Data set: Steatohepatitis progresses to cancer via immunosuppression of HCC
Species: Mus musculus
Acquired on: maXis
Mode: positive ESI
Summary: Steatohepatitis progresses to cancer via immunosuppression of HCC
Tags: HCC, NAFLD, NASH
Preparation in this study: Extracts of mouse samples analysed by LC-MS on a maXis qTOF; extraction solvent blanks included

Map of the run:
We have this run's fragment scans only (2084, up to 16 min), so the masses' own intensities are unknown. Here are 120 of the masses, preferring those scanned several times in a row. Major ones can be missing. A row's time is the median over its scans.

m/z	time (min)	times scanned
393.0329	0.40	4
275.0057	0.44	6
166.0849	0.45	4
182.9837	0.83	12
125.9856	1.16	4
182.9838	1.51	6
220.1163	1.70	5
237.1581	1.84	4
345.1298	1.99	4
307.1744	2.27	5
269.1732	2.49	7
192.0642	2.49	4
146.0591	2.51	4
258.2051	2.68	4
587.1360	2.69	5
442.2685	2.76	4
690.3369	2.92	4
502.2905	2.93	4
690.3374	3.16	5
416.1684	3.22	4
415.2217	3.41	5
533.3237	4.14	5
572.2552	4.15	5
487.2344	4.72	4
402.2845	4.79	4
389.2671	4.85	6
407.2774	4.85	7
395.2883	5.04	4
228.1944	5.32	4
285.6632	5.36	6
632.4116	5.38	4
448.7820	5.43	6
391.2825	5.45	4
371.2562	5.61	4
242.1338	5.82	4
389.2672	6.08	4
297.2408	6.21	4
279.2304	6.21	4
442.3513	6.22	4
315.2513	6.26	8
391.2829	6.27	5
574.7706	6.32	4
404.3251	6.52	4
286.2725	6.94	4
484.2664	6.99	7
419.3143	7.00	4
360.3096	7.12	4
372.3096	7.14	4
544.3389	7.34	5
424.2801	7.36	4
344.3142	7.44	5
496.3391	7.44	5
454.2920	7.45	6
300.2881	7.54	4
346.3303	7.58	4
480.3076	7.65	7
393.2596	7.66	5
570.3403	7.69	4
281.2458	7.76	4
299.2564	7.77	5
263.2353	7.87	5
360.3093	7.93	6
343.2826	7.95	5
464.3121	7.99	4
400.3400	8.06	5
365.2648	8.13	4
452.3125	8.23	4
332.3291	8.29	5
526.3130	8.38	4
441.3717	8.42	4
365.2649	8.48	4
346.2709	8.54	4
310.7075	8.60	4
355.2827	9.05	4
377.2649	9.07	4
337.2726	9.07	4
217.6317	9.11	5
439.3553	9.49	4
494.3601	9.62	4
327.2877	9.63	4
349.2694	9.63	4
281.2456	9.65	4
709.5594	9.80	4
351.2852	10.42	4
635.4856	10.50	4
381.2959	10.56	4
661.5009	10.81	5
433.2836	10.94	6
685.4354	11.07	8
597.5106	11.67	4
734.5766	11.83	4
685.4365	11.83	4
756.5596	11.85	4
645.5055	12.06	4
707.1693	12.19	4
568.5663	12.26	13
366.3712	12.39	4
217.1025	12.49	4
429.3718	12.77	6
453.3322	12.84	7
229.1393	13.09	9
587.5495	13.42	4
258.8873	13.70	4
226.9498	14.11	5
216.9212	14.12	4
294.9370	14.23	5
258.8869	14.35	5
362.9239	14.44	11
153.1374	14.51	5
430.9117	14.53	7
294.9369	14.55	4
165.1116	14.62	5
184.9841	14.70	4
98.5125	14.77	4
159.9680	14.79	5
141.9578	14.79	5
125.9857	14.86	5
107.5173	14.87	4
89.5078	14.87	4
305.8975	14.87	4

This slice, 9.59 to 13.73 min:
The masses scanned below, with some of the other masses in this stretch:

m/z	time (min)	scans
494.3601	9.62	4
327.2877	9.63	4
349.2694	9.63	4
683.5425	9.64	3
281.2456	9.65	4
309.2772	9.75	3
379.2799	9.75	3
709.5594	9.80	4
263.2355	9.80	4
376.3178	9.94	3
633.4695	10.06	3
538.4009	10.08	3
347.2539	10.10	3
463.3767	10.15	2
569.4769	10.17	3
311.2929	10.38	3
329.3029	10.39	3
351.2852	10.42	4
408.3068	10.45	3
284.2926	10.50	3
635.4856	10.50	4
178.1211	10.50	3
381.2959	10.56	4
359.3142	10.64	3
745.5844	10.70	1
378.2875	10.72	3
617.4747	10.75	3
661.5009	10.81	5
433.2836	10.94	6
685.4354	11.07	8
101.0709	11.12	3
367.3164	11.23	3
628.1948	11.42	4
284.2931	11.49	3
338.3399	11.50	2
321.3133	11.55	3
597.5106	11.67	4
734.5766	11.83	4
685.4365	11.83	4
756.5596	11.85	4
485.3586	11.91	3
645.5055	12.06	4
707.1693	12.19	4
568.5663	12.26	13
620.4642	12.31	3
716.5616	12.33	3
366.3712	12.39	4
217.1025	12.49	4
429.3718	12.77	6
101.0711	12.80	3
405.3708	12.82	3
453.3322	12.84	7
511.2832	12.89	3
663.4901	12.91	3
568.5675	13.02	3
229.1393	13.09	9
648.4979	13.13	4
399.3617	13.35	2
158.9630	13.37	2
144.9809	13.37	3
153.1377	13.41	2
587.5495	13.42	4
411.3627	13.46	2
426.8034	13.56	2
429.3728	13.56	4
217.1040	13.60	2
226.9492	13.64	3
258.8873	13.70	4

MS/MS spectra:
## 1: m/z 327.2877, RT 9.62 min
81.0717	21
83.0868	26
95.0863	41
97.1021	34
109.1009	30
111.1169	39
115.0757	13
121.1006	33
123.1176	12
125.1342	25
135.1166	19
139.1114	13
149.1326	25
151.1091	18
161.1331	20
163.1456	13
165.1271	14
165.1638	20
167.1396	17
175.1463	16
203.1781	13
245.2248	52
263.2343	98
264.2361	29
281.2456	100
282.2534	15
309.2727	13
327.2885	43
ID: The ion is C20H39O3+. Class: Fatty Acyls.
Peak formulas, by exact mass: m/z 327.2885 precursor; m/z 281.2456 C18H33O2+ (loss of C2H6O); m/z 245.2248 C18H29+; m/z 165.1638 C12H21+; m/z 165.1271 C11H17O+; m/z 161.1331 C12H17+; m/z 149.1326 C11H17+; m/z 139.1114 C9H15O+; m/z 135.1166 C10H15+; m/z 123.1176 C9H15+; m/z 121.1006 C9H13+; m/z 115.0757 C6H11O2+; m/z 111.1169 C8H15+; m/z 109.1009 C8H13+; m/z 97.1021 C7H13+; m/z 95.0863 C7H11+

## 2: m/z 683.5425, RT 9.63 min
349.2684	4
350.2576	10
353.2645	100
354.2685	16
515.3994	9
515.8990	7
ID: The ion is C38H76NaO8+.
Peak formulas, by exact mass: m/z 353.2645 C19H38NaO4+

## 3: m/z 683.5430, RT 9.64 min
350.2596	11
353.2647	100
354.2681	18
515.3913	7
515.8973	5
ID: The ion is C38H76NaO8+.
Peak formulas, by exact mass: m/z 353.2647 C19H38NaO4+

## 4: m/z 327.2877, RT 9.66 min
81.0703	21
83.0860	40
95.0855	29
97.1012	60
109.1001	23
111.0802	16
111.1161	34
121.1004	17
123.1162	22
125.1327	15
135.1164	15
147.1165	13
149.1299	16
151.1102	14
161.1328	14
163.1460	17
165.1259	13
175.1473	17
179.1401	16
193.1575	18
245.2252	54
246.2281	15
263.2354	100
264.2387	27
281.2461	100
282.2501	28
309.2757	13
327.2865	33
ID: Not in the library, but it fragments like FA 18:2 ethyl ester offset by +18.0106 = +H2O. That gives C20H39O3+. Reads as water added: a hydrated form, or a less dehydrated ion of the same compound. The link is tentative.
Peak formulas, by exact mass: m/z 327.2865 precursor; m/z 281.2461 C18H33O2+ (loss of C2H6O); m/z 263.2354 C18H31O+; m/z 245.2252 C18H29+; m/z 175.1473 C13H19+; m/z 161.1328 C12H17+; m/z 147.1165 C11H15+; m/z 135.1164 C10H15+; m/z 125.1327 C9H17+; m/z 123.1162 C9H15+; m/z 121.1004 C9H13+; m/z 111.1161 C8H15+; m/z 111.0802 C7H11O+; m/z 109.1001 C8H13+; m/z 97.1012 C7H13+; m/z 95.0855 C7H11+; m/z 83.0860 C6H11+; m/z 81.0703 C6H9+

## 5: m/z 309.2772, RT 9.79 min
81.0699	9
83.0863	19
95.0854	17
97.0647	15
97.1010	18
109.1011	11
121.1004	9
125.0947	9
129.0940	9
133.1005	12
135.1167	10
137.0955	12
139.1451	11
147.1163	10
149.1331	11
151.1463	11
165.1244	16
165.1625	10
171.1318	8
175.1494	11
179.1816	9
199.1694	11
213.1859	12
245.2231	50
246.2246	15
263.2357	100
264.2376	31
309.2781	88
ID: The ion is C20H37O2+. Class: Fatty Acyls.
Peak formulas, by exact mass: m/z 309.2781 precursor; m/z 263.2357 C18H31O+ (loss of C2H6O); m/z 213.1859 C13H25O2+ (loss of C7H12); m/z 199.1694 C12H23O2+; m/z 165.1625 C12H21+; m/z 149.1331 C11H17+; m/z 147.1163 C11H15+; m/z 137.0955 C9H13O+; m/z 135.1167 C10H15+; m/z 133.1005 C10H13+; m/z 121.1004 C9H13+; m/z 109.1011 C8H13+; m/z 97.1010 C7H13+; m/z 97.0647 C6H9O+; m/z 95.0854 C7H11+; m/z 83.0863 C6H11+; m/z 81.0699 C6H9+

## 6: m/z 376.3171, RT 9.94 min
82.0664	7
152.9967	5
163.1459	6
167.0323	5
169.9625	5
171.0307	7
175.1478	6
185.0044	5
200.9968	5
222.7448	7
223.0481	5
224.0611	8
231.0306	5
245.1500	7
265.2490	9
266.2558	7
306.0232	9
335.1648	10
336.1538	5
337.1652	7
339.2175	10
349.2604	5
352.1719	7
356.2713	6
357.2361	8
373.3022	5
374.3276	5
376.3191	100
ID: Ion formula probably C24H42NO2+. A better scan would help confirm this.

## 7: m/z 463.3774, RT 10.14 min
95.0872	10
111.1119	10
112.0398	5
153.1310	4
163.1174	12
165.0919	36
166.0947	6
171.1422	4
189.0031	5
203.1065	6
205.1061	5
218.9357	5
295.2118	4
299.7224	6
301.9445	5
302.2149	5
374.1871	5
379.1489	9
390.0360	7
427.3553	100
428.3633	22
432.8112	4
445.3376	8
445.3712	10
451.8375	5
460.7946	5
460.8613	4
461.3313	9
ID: The ion is C29H51O4+.
Peak formulas, by exact mass: m/z 428.3633 C29H48O2+•; m/z 427.3553 C29H47O2+ (loss of 2 H2O); m/z 203.1065 C13H15O2+; m/z 165.0919 C10H13O2+

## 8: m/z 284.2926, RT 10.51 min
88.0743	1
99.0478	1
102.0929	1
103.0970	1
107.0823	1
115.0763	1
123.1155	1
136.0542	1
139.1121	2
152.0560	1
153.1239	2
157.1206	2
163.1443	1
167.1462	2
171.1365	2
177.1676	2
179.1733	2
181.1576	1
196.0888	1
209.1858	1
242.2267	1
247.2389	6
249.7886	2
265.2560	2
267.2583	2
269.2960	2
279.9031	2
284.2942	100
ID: Ion formula probably C18H38NO+. A better scan would help confirm this.

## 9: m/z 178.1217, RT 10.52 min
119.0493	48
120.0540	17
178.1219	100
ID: The ion is C11H16NO+.
Peak formulas, by exact mass: m/z 178.1219 precursor; m/z 119.0493 C8H7O+ (loss of C3H9N)

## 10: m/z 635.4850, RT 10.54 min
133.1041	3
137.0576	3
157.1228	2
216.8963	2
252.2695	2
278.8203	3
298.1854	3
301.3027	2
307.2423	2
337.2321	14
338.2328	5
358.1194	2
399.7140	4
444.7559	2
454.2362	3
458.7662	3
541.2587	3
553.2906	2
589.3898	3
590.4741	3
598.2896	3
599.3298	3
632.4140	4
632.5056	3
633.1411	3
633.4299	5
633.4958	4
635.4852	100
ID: Ion formula probably C36H68NaO7+. A better scan would help confirm this.

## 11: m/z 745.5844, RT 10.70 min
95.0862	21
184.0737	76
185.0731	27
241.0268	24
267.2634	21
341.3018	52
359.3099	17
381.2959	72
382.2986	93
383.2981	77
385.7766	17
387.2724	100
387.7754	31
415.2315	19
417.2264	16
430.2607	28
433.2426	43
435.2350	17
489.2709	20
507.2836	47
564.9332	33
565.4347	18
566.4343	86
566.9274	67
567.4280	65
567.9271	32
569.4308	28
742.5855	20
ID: Ion formula probably C41H82N2O7P+. A better scan would help confirm this.

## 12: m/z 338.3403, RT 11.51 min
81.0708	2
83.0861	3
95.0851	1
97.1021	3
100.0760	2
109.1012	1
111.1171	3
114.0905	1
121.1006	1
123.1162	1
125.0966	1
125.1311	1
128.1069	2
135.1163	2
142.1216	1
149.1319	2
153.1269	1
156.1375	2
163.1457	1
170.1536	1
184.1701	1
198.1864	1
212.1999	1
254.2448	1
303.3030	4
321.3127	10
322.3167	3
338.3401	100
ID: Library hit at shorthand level: FA 22:1 amide | C22H43NO | [M+H]+. The chain is known only by its carbons and double bonds. Class: fatty acid amide.
Peak formulas, by exact mass: m/z 338.3401 precursor; m/z 321.3127 C22H41O+ (loss of NH3); m/z 303.3030 C22H39+ (loss of H2O + NH3); m/z 212.1999 C13H26NO+; m/z 198.1864 C12H24NO+; m/z 184.1701 C11H22NO+; m/z 170.1536 C10H20NO+; m/z 156.1375 C9H18NO+; m/z 153.1269 C10H17O+; m/z 149.1319 C11H17+; m/z 142.1216 C8H16NO+; m/z 135.1163 C10H15+; m/z 128.1069 C7H14NO+; m/z 125.0966 C8H13O+; m/z 123.1162 C9H15+; m/z 121.1006 C9H13+; m/z 114.0905 C6H12NO+; m/z 111.1171 C8H15+; m/z 109.1012 C8H13+; m/z 100.0760 C5H10NO+; m/z 97.1021 C7H13+; m/z 95.0851 C7H11+; m/z 83.0861 C6H11+; m/z 81.0708 C6H9+

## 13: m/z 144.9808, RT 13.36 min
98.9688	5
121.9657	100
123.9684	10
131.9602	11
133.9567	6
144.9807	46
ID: Likely inorganic or metal-containing ion.

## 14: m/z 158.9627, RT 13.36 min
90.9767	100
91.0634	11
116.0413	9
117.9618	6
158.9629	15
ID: Likely salt cluster ion. A better scan would help confirm this.

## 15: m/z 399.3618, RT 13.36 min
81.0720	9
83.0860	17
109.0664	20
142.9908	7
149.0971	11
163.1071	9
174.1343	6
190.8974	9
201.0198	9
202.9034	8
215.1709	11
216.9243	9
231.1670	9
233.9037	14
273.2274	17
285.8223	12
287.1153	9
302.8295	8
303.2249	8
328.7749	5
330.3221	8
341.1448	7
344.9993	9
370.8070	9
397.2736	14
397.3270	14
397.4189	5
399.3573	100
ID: Low-mass fragments fit 163.1071 C6H15N2O3+, 83.0860 C6H11+. No confident formula. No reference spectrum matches.

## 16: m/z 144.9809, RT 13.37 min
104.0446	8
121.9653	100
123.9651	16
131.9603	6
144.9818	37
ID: Likely inorganic or metal-containing ion.

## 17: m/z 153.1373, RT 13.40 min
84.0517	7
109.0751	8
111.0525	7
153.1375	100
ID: Ion formula probably C9H17N2+. A better scan would help confirm this.

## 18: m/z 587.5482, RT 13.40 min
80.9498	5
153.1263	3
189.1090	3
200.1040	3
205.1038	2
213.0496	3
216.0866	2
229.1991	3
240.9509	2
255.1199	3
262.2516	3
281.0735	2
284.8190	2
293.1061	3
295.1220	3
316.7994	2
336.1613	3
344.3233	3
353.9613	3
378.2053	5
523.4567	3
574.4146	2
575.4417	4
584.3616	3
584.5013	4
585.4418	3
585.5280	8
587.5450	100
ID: Ion formula probably C36H72N2NaO2+. Another ion of the same compound would help confirm this.

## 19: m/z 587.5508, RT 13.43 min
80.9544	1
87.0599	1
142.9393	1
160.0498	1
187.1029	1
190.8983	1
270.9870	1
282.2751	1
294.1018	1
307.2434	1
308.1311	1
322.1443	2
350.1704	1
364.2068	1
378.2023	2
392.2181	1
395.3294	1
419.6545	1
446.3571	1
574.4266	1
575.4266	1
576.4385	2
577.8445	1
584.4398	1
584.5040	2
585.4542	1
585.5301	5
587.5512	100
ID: Ion formula probably C36H72N2NaO2+. Another ion of the same compound would help confirm this.

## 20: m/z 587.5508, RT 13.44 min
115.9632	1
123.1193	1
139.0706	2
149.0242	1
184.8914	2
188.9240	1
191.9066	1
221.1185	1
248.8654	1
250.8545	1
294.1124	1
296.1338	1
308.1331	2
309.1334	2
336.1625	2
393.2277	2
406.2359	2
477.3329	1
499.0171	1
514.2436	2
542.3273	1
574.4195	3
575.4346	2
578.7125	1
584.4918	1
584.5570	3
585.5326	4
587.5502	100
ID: Ion formula probably C36H72N2NaO2+. Another ion of the same compound would help confirm this.

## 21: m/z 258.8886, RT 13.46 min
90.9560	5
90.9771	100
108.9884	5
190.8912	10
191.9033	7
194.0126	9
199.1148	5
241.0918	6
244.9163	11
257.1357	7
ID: Likely inorganic or metal-containing ion. A better scan would help confirm this.

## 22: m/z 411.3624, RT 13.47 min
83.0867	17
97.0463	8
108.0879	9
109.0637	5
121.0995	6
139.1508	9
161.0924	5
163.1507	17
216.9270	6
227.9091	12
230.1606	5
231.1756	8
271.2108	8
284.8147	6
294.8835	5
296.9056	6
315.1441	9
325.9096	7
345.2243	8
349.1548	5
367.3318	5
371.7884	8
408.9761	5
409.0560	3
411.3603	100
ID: Ion formula probably C29H47O+. A better scan would help confirm this.

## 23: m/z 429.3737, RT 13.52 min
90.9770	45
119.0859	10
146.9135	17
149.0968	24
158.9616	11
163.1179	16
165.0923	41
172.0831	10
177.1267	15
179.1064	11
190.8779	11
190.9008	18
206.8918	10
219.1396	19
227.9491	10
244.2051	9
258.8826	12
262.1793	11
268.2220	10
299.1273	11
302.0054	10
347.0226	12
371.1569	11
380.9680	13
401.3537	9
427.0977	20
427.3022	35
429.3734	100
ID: The ion is C29H49O2+. A better scan would help confirm this. Much of the strong signal is not assigned to this ion.

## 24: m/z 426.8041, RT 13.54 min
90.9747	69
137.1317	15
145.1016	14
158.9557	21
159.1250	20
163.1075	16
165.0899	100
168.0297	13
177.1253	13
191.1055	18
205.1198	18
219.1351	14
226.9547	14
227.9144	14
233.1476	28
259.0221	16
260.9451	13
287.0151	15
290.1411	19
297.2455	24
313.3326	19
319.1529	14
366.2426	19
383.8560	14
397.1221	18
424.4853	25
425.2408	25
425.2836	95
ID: Low-mass fragments fit 145.1016 C11H13+, 137.1317 C10H17+. No confident formula. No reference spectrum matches.

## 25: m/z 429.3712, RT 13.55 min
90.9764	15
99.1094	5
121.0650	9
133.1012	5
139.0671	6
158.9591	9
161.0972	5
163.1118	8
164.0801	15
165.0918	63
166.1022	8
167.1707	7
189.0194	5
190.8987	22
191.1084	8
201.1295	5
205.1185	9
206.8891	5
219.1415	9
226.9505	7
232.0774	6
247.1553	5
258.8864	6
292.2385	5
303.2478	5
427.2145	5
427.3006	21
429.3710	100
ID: The ion is C29H49O2+.

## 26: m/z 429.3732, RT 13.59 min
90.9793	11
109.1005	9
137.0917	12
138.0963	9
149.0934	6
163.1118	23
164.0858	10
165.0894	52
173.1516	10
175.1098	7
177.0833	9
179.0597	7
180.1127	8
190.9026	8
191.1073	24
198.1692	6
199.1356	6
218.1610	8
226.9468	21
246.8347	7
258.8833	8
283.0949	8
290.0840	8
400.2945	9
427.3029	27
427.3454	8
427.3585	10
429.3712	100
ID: The ion is C29H49O2+. A better scan would help confirm this.

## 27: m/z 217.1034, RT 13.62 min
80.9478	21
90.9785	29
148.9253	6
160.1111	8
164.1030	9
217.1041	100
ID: Likely inorganic or metal-containing ion. A better scan would help confirm this.

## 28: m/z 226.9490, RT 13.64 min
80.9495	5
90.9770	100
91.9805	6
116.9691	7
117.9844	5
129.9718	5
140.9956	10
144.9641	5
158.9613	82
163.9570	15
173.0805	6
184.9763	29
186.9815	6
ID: Likely salt cluster ion. A better scan would help confirm this.

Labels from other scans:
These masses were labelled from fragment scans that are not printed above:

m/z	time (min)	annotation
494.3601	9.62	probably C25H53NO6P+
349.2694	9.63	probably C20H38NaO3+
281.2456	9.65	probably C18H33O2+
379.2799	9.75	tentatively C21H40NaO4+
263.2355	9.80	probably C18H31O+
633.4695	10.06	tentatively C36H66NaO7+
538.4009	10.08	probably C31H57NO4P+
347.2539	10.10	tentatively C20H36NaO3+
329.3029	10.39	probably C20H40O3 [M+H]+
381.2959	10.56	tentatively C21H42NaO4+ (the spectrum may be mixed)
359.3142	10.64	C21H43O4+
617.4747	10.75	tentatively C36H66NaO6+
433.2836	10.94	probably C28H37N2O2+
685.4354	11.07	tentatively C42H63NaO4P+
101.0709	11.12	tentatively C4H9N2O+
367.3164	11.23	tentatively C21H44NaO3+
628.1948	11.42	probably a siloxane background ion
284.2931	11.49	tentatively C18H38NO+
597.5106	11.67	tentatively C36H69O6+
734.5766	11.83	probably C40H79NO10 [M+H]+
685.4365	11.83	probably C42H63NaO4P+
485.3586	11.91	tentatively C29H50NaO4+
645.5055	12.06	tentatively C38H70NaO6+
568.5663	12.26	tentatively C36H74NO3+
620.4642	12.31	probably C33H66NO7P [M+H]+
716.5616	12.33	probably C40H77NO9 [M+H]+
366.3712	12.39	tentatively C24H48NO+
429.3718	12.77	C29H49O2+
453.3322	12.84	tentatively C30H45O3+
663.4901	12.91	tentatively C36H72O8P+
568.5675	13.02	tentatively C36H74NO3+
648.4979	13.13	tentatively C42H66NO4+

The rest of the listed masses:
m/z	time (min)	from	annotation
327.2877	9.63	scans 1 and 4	C20H39O3+
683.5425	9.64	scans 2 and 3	C38H76NaO8+
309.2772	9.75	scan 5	C20H37O2+
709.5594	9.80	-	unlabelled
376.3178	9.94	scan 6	tentatively C24H42NO2+
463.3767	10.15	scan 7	C29H51O4+
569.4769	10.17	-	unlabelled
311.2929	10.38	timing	probably [M+H-H2O]+ of the molecule that gives 329.3029 (C20H40O3)
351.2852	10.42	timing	probably [M+Na]+ of the molecule that gives 329.3029 (C20H40O3)
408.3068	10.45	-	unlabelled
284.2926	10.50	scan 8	tentatively C18H38NO+
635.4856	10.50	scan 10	tentatively C36H68NaO7+
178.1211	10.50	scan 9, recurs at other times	C11H16NO+ (perhaps background, or a peak's tail)
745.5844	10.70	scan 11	tentatively C41H82N2O7P+
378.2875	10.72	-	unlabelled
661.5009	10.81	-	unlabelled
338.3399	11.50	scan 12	putatively FA 22:1 amide, C22H43NO [M+H]+, usually a lab contaminant
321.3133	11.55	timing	probably [M+H-NH3]+ of the molecule that gives 338.3399 (putatively FA 22:1 amide), usually a lab contaminant
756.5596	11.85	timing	probably [M+Na]+ of the molecule that gives 734.5766 (C40H79NO10)
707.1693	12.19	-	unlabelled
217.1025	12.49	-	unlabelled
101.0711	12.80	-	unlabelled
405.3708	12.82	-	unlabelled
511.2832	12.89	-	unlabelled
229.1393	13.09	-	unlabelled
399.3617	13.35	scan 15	unlabelled
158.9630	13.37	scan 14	probably a salt cluster ion
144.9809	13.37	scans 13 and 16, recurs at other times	probably an inorganic or metal-containing ion (perhaps background, or a peak's tail)
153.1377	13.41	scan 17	tentatively C9H17N2+
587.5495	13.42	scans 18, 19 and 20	tentatively C36H72N2NaO2+
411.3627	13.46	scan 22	tentatively C29H47O+
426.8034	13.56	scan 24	unlabelled
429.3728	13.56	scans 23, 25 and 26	probably C29H49O2+ (the spectrum may be mixed)
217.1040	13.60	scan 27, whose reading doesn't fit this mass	unlabelled
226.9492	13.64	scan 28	probably a salt cluster ion
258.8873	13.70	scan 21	probably an inorganic or metal-containing ion

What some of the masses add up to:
- At 10.39 min, 3 masses probably come from one molecule, C20H40O3: 329.3029 [M+H]+, 351.2852 [M+Na]+ and 311.2929 [M+H-H2O]+.
- At 11.50 min, 2 masses probably come from one molecule, putatively FA 22:1 amide (C22H43NO), usually a lab contaminant: 338.3399 [M+H]+ and 321.3133 [M+H-NH3]+.
- At 11.83 min, 2 masses probably come from one molecule, C40H79NO10: 734.5766 [M+H]+ and 756.5596 [M+Na]+.